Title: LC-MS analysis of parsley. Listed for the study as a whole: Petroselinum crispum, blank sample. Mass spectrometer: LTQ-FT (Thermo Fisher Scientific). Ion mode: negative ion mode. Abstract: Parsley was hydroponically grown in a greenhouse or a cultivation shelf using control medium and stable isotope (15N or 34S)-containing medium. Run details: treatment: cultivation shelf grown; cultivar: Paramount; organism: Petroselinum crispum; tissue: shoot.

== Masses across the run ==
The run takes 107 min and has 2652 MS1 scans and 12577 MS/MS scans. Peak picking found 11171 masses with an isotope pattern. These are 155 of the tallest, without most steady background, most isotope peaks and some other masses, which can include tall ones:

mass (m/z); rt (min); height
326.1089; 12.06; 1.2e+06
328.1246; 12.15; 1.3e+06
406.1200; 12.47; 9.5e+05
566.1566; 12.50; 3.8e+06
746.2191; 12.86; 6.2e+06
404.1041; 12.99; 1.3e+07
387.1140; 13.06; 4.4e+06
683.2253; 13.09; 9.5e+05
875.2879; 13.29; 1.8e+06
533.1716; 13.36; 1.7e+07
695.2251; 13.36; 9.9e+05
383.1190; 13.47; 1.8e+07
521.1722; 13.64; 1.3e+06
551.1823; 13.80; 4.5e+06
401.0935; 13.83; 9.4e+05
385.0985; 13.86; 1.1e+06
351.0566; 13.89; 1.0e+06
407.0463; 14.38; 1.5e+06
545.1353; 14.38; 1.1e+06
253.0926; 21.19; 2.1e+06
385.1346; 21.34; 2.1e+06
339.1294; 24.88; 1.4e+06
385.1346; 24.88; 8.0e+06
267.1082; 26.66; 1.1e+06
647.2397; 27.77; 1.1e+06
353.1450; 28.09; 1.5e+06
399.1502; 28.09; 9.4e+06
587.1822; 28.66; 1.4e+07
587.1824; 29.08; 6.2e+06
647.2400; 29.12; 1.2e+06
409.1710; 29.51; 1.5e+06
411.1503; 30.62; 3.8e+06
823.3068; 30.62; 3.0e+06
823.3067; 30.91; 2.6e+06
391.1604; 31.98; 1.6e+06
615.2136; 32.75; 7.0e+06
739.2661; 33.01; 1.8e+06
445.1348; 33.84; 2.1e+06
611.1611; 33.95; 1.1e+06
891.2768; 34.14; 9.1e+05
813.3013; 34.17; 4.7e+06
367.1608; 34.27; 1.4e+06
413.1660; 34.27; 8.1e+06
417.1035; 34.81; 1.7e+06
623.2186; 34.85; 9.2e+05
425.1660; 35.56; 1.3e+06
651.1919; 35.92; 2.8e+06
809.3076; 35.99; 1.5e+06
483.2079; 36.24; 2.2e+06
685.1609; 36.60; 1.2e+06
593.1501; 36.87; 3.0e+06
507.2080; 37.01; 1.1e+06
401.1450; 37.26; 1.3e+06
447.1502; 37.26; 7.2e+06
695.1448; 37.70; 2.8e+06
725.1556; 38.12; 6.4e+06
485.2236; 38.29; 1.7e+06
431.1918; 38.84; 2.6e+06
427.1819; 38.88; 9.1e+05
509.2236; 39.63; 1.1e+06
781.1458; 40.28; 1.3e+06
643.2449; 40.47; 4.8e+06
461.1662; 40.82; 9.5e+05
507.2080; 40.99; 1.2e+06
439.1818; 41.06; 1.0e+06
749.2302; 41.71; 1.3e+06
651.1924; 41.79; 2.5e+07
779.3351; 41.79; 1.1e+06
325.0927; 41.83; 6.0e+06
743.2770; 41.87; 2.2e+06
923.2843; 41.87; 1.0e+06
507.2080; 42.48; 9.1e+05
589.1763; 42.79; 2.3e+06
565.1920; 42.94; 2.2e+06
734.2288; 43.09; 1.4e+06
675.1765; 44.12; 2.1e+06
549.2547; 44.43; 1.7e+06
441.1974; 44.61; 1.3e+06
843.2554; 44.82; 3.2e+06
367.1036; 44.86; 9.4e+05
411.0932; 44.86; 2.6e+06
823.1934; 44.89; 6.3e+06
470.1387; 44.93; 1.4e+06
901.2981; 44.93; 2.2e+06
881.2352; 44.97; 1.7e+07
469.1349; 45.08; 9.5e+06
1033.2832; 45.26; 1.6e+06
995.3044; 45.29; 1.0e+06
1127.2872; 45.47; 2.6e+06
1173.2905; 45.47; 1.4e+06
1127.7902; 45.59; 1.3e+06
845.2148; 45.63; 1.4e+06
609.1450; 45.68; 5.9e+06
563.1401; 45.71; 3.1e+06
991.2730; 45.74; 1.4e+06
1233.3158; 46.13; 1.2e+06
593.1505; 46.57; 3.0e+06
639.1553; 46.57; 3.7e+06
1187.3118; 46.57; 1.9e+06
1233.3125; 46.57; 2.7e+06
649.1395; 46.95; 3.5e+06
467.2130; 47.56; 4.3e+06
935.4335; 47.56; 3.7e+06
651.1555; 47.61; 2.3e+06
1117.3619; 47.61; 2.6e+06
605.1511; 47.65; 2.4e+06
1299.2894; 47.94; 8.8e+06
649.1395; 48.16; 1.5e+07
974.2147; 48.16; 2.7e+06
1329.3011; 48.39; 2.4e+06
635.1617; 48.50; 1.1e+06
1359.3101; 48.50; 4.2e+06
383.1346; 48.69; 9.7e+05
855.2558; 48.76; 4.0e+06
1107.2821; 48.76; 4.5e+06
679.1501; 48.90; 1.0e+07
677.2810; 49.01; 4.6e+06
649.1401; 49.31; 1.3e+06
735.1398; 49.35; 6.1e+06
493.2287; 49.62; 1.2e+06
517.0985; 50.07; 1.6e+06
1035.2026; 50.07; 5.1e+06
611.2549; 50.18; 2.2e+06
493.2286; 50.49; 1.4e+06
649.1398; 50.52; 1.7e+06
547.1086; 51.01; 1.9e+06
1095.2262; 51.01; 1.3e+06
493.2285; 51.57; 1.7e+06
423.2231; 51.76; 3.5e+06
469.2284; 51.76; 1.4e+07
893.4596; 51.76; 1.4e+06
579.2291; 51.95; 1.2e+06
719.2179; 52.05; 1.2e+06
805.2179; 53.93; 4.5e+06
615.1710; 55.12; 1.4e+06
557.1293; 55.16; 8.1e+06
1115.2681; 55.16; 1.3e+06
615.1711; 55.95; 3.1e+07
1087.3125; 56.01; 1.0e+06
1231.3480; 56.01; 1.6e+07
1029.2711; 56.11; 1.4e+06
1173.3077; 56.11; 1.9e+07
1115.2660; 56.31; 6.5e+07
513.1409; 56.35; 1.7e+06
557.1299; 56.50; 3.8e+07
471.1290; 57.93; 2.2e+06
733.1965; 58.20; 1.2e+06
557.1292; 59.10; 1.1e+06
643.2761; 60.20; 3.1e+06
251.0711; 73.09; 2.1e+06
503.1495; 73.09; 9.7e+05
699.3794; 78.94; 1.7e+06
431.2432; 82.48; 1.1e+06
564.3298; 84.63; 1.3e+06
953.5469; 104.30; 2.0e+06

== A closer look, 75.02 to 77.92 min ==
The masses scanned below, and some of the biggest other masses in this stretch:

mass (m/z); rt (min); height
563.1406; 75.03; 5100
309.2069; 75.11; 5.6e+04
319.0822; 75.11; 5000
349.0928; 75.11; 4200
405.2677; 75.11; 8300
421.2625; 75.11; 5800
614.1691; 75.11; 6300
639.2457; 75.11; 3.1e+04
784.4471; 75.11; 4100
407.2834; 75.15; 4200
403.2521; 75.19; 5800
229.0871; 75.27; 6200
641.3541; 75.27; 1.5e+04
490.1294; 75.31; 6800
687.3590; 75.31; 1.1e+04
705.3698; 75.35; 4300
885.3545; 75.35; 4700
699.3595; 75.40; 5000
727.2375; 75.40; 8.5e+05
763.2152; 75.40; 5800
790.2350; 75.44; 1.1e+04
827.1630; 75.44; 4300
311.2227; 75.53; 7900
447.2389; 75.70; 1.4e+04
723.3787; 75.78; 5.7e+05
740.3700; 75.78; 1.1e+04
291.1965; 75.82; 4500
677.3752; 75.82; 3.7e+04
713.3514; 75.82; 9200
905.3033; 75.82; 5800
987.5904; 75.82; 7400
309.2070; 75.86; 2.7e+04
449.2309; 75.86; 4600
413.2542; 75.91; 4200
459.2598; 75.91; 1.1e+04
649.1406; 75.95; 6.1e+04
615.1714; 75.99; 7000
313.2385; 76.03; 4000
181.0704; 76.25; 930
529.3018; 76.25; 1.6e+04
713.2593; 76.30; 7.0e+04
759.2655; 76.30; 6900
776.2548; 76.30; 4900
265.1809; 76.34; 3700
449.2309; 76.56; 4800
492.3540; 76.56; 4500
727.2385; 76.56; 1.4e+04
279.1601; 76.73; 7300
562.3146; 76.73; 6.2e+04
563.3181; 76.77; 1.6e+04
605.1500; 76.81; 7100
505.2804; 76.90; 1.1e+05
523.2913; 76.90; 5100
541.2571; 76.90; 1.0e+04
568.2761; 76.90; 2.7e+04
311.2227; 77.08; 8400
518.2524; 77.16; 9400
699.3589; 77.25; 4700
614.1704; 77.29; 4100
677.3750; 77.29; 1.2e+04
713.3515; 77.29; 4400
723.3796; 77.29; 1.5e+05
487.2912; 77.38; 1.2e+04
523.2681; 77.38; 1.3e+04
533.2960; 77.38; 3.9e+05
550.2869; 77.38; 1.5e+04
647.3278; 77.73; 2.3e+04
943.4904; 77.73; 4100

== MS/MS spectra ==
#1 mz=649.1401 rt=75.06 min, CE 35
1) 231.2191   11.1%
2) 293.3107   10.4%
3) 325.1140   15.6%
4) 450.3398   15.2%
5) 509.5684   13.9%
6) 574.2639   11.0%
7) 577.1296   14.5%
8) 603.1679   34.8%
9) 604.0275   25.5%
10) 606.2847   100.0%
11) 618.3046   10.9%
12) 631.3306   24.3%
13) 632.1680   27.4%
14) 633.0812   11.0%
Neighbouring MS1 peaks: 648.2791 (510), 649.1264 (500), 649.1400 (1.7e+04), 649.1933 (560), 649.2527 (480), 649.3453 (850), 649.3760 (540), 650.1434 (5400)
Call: Tentative composition C29H29O17-. A better scan would help confirm this. Much of the strong signal is not assigned to this ion.

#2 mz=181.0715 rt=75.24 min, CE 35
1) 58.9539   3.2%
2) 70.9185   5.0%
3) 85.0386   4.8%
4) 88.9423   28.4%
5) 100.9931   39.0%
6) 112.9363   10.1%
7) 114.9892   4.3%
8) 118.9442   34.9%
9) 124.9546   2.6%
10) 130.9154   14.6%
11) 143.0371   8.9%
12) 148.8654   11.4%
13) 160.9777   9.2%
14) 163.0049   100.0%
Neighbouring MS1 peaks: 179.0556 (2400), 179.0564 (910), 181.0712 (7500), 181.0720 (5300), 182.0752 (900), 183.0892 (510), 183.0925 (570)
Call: Tentative composition C6H13O6-. A better scan would help confirm this. Much of the strong signal is not assigned to this ion.

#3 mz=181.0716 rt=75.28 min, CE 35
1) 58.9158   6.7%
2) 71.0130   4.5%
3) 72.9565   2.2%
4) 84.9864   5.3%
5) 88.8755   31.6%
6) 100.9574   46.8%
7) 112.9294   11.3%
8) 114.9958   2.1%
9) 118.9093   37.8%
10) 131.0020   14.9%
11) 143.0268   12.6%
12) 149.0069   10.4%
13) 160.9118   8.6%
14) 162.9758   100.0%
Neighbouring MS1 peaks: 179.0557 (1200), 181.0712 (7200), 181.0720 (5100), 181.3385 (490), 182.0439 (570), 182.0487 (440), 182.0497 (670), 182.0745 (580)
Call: Tentative composition C6H13O6-. Much of the strong signal is not assigned to this ion.

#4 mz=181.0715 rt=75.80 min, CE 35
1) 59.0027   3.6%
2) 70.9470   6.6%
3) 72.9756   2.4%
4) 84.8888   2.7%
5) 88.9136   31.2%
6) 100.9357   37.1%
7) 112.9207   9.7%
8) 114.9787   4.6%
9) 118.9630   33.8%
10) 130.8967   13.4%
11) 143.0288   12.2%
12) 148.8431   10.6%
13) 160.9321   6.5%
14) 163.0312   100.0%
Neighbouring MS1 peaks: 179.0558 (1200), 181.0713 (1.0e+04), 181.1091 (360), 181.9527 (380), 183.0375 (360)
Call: Tentative composition C6H13O6-. A better scan would help confirm this. Much of the strong signal is not assigned to this ion.

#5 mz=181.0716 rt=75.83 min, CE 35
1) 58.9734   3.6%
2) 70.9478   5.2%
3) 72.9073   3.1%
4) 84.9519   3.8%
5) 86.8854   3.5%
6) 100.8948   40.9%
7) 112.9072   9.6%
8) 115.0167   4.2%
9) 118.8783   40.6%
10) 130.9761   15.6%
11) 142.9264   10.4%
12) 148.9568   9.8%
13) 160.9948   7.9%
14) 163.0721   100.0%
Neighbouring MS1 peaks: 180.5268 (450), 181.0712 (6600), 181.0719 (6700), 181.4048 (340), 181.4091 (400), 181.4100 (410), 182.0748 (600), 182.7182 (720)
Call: Tentative composition C6H13O6-. A better scan would help confirm this. Much of the strong signal is not assigned to this ion. The spectrum may be mixed.

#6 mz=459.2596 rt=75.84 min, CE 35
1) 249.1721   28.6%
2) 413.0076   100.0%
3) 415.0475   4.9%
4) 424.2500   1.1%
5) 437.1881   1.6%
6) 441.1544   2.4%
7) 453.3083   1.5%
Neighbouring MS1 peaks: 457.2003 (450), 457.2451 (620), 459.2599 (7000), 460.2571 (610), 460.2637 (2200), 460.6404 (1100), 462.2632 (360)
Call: Tentative composition C23H39O9-. Much of the strong signal is not assigned to this ion.

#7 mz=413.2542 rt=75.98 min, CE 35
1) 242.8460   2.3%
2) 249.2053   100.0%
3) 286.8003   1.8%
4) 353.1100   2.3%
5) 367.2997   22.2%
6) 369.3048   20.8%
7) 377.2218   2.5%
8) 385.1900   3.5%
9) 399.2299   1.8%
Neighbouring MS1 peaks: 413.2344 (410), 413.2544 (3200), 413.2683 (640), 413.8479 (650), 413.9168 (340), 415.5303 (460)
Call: Comes out with scan 6, and the two masses fit one molecule, C22H38O7, as [M+HCOO]- there and [M-H]- here. So this ion is probably C22H37O7-.

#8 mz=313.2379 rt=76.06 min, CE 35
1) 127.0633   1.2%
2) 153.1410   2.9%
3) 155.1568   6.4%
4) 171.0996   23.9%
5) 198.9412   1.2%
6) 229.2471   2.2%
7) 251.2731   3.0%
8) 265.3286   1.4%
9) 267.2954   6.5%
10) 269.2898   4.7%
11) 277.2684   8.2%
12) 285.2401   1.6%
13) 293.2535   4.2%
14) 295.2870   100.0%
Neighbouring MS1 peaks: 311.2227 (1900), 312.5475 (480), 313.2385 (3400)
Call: Tentative composition C18H33O4-. A better scan would help confirm this. Much of the strong signal is not assigned to this ion.

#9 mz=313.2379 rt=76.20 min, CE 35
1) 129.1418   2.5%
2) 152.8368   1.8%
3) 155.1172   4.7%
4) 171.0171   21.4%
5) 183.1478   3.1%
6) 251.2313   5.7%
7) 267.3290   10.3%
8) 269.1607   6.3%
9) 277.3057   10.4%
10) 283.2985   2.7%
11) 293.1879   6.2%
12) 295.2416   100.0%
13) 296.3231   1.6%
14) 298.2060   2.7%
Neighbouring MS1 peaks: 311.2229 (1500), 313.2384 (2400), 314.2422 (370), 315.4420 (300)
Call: Tentative composition C18H33O4-. Much of the strong signal is not assigned to this ion.

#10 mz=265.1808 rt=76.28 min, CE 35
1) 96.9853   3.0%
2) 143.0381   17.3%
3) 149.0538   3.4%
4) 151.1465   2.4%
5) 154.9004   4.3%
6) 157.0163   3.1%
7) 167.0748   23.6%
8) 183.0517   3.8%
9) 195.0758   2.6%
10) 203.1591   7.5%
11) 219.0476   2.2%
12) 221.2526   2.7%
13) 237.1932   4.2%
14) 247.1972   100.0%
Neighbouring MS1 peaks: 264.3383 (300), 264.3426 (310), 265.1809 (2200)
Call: Tentative composition C16H25O3-. Much of the strong signal is not assigned to this ion.

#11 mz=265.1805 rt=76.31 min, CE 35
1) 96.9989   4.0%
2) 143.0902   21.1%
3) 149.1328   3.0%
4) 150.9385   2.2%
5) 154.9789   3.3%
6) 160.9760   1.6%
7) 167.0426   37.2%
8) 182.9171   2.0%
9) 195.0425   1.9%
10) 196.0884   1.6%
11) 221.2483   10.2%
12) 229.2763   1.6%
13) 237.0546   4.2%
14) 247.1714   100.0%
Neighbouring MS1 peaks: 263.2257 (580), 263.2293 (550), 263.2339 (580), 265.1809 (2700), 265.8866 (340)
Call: Ion formula C16H25O3-; adduct and structure open. (p = 0.90).
Peak assignments:
247.1714: C16H23O2-

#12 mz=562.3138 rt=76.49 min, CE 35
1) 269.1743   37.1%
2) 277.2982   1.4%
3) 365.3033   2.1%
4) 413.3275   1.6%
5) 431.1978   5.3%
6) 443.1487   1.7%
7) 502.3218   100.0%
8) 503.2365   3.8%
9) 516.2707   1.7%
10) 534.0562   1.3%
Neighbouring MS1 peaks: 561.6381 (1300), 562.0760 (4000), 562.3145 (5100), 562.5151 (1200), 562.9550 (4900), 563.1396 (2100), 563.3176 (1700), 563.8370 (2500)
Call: Tentative composition C27H49NO9P-. A better scan would help confirm this. Much of the strong signal is not assigned to this ion. The spectrum may be mixed.

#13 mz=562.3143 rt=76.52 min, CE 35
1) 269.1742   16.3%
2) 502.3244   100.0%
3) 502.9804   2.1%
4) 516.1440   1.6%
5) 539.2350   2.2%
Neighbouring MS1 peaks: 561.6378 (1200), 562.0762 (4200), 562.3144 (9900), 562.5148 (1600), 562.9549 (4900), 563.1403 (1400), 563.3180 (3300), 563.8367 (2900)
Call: Tentative composition C27H49NO9P-. A better scan would help confirm this. Much of the strong signal is not assigned to this ion. The spectrum may be mixed.

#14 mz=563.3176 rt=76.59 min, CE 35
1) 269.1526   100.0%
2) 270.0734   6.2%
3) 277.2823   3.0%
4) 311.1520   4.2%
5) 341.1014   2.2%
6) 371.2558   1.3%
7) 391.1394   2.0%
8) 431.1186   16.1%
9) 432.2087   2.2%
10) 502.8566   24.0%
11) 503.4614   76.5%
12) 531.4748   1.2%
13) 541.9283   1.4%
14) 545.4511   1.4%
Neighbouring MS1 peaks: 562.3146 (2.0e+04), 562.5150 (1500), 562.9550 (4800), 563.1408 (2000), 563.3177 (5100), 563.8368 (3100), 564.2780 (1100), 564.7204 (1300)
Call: Tentative composition C27H49NO9P-. The selected precursor is its M+1 isotope peak. The spectrum may be mixed.

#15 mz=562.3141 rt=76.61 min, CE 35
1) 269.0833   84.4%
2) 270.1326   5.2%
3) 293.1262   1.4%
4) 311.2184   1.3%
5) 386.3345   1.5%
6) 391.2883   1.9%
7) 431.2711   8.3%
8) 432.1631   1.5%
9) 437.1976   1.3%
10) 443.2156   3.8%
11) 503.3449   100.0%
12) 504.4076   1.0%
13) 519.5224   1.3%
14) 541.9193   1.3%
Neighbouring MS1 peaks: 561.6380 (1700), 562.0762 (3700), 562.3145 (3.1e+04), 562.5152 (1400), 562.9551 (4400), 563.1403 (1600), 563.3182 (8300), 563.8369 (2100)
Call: Tentative composition C27H49NO9P-. A better scan would help confirm this.

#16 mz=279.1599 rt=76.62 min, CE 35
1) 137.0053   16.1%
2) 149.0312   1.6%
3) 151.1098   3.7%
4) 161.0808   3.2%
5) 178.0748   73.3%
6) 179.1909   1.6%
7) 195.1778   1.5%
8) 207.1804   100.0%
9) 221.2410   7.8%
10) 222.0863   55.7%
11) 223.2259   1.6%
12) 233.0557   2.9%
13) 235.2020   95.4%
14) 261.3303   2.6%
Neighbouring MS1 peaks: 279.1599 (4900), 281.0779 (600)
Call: Tentative composition C16H23O4-. Much of the strong signal is not assigned to this ion.

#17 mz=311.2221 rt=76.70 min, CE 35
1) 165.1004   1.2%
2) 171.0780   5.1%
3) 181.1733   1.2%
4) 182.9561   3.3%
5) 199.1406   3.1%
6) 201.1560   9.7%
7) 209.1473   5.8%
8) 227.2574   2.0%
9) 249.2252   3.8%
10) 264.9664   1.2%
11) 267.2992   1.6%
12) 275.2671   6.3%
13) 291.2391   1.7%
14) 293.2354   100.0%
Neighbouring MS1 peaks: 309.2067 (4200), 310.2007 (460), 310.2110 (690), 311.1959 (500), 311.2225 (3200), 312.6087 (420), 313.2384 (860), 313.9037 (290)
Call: Tentative composition C18H31O4-. Much of the strong signal is not assigned to this ion.

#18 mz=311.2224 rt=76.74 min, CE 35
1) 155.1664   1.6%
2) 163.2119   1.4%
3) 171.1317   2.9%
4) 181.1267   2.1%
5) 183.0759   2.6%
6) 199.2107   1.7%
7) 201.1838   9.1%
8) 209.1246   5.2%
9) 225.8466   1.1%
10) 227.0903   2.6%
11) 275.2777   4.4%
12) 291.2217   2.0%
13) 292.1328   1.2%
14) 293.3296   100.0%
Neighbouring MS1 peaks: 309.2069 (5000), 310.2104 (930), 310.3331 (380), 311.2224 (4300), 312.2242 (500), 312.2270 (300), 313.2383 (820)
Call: Tentative composition C18H31O4-. Much of the strong signal is not assigned to this ion.

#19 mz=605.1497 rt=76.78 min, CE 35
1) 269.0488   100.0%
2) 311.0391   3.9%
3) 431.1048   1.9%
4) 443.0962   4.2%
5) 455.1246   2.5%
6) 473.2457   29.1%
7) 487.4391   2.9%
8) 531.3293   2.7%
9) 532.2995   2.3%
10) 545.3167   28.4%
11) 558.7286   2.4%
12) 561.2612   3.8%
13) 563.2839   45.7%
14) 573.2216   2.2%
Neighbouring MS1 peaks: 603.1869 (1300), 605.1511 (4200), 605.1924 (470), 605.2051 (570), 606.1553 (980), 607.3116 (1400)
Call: Tentative composition C28H29O15-. A better scan would help confirm this. Much of the strong signal is not assigned to this ion.

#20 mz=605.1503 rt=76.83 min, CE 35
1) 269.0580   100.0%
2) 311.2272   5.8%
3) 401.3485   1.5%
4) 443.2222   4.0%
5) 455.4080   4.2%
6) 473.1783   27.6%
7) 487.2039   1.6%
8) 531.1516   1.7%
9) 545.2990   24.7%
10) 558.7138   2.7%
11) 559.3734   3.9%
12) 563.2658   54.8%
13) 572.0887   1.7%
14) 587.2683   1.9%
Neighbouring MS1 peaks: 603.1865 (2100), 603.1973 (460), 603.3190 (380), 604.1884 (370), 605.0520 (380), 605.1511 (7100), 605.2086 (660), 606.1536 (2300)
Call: Tentative composition C28H29O15-. A better scan would help confirm this. Much of the strong signal is not assigned to this ion.

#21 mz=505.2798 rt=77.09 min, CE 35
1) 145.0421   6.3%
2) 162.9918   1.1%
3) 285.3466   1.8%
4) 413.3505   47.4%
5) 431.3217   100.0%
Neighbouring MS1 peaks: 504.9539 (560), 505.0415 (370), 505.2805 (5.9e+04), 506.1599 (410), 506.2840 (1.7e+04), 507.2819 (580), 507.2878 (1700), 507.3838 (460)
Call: Tentative composition C28H41O8-. A better scan would help confirm this. Much of the strong signal is not assigned to this ion.

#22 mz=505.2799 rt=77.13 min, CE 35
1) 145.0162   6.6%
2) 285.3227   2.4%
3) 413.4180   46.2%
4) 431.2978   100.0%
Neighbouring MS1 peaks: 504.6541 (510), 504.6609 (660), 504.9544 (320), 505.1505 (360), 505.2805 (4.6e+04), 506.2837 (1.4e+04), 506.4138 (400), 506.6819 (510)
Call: Tentative composition C28H41O8-. A better scan would help confirm this. Much of the strong signal is not assigned to this ion.

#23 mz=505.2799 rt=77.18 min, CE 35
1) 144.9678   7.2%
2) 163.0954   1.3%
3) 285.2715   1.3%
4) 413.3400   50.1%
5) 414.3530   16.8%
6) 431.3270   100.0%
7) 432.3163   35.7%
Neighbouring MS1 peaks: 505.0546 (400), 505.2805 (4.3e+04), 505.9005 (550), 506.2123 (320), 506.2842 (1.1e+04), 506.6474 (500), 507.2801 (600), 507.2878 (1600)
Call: Tentative composition C28H41O8-. A better scan would help confirm this. Much of the strong signal is not assigned to this ion.

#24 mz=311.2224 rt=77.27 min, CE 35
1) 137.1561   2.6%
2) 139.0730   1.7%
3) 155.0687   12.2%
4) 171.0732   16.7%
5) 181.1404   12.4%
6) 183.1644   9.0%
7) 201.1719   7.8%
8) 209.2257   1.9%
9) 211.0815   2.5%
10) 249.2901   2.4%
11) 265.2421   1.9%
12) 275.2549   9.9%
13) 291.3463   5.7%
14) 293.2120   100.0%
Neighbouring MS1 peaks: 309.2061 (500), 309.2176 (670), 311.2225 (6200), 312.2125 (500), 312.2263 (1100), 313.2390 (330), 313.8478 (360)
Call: Ion C18H31O4-, likely [M-H]- of C18H32O4; structure open. (p = 0.82).
Peak assignments:
293.2120: C18H29O3-

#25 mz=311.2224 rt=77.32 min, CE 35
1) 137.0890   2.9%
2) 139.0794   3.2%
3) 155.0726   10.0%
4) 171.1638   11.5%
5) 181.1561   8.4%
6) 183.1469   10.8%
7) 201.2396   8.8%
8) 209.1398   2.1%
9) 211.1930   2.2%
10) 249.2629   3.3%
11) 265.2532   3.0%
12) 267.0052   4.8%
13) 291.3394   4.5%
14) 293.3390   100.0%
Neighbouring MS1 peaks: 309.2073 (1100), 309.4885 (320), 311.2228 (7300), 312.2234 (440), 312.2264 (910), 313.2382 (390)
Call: Tentative composition C18H31O4-. Much of the strong signal is not assigned to this ion.

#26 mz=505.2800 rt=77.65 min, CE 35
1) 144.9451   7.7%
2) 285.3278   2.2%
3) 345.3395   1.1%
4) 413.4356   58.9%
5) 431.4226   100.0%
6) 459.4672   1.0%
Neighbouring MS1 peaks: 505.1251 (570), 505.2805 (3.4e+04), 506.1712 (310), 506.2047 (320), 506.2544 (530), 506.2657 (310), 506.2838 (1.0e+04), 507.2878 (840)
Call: Tentative composition C28H41O8-. A better scan would help confirm this. Much of the strong signal is not assigned to this ion.

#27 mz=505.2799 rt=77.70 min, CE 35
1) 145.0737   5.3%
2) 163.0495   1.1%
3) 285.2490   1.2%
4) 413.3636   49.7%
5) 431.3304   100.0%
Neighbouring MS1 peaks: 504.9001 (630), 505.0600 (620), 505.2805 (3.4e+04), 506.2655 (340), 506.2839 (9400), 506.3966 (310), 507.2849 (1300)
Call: Tentative composition C28H41O8-. A better scan would help confirm this. Much of the strong signal is not assigned to this ion.

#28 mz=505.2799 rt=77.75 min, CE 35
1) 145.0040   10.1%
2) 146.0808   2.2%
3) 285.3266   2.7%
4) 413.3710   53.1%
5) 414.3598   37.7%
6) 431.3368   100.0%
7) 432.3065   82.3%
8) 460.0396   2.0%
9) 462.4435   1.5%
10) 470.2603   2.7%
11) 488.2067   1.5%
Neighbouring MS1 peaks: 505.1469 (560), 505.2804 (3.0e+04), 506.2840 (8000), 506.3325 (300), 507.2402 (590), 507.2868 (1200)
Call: Tentative composition C28H41O8-. A better scan would help confirm this. Much of the strong signal is not assigned to this ion.

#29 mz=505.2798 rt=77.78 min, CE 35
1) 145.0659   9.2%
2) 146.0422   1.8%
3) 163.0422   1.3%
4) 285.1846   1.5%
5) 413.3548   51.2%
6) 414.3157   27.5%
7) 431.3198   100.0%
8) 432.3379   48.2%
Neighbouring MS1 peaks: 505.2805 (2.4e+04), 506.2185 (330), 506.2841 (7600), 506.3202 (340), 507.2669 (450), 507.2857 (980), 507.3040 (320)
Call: Tentative composition C28H41O8-. A better scan would help confirm this. Much of the strong signal is not assigned to this ion.

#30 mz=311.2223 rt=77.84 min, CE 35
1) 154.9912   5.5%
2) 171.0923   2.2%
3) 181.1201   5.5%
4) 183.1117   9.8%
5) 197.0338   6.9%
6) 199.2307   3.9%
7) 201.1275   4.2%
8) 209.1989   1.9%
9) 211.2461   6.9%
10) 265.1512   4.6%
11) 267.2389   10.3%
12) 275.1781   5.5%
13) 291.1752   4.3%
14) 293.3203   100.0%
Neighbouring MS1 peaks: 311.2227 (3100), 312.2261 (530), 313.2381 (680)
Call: Tentative composition C18H31O4-. A better scan would help confirm this. Much of the strong signal is not assigned to this ion.

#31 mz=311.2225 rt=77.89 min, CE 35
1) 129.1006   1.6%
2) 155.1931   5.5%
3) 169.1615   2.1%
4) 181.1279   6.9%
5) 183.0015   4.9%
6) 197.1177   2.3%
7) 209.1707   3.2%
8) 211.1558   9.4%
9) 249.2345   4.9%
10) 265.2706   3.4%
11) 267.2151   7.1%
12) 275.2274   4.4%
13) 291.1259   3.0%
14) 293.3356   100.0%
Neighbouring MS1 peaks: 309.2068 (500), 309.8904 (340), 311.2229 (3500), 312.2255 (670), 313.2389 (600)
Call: Tentative composition C18H31O4-. A better scan would help confirm this. Much of the strong signal is not assigned to this ion.

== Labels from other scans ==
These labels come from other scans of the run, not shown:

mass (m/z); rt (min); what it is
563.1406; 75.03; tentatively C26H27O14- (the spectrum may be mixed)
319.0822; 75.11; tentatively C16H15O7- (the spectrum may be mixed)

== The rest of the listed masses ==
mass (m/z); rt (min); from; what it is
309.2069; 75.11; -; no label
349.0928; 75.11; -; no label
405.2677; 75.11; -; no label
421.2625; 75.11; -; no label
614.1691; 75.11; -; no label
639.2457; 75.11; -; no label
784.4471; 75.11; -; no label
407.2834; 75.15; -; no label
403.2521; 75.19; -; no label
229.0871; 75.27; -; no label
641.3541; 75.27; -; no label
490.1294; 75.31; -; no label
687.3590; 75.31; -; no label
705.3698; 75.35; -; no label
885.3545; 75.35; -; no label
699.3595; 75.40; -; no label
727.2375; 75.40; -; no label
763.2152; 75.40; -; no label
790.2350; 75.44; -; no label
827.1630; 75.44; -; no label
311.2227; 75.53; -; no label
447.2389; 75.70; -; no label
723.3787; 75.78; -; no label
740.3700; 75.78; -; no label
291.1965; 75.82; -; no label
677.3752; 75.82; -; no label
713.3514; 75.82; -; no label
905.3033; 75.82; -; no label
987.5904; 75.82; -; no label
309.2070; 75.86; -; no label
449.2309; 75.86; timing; probably [M+Cl]- of the molecule that gives 459.2598 (tentatively C22H38O7)
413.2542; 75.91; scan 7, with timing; probably [M-H]- of the molecule that gives 459.2598 (tentatively C22H38O7)
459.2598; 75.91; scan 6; tentatively C23H39O9- (the spectrum may be mixed), which with 413.2542 and 449.2309 fits [M+HCOO]- of C22H38O7
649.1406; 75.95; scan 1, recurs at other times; tentatively C29H29O17- (the spectrum may be mixed) (perhaps background, or a peak's tail)
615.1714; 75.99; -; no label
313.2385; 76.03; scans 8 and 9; tentatively C18H33O4- (the spectrum may be mixed)
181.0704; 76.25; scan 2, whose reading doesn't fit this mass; no label
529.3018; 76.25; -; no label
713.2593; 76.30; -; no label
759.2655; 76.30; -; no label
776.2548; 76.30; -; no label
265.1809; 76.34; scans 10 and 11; tentatively C16H25O3- (the spectrum may be mixed)
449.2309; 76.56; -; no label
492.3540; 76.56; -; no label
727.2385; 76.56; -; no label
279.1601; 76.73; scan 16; tentatively C16H23O4- (the spectrum may be mixed)
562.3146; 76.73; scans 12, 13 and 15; tentatively C27H49NO9P- (the spectrum may be mixed)
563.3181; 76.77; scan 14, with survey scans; probably an isotope peak of 562.3146
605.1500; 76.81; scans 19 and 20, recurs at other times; tentatively C28H29O15- (the spectrum may be mixed) (perhaps background, or a peak's tail)
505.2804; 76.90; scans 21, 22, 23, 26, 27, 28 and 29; tentatively C28H41O8- (the spectrum may be mixed)
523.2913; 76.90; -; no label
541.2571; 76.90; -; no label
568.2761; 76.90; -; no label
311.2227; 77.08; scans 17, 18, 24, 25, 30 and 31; probably C18H32O4 [M-H]-
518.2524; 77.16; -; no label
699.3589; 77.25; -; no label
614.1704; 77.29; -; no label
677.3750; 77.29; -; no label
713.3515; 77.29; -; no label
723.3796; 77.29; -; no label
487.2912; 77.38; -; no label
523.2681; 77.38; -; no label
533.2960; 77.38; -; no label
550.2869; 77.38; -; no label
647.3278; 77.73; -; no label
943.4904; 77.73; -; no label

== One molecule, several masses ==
- At 75.91 min, 3 masses probably come from one molecule, C22H38O7: 459.2598 [M+HCOO]-, 413.2542 [M-H]- and 449.2309 [M+Cl]-.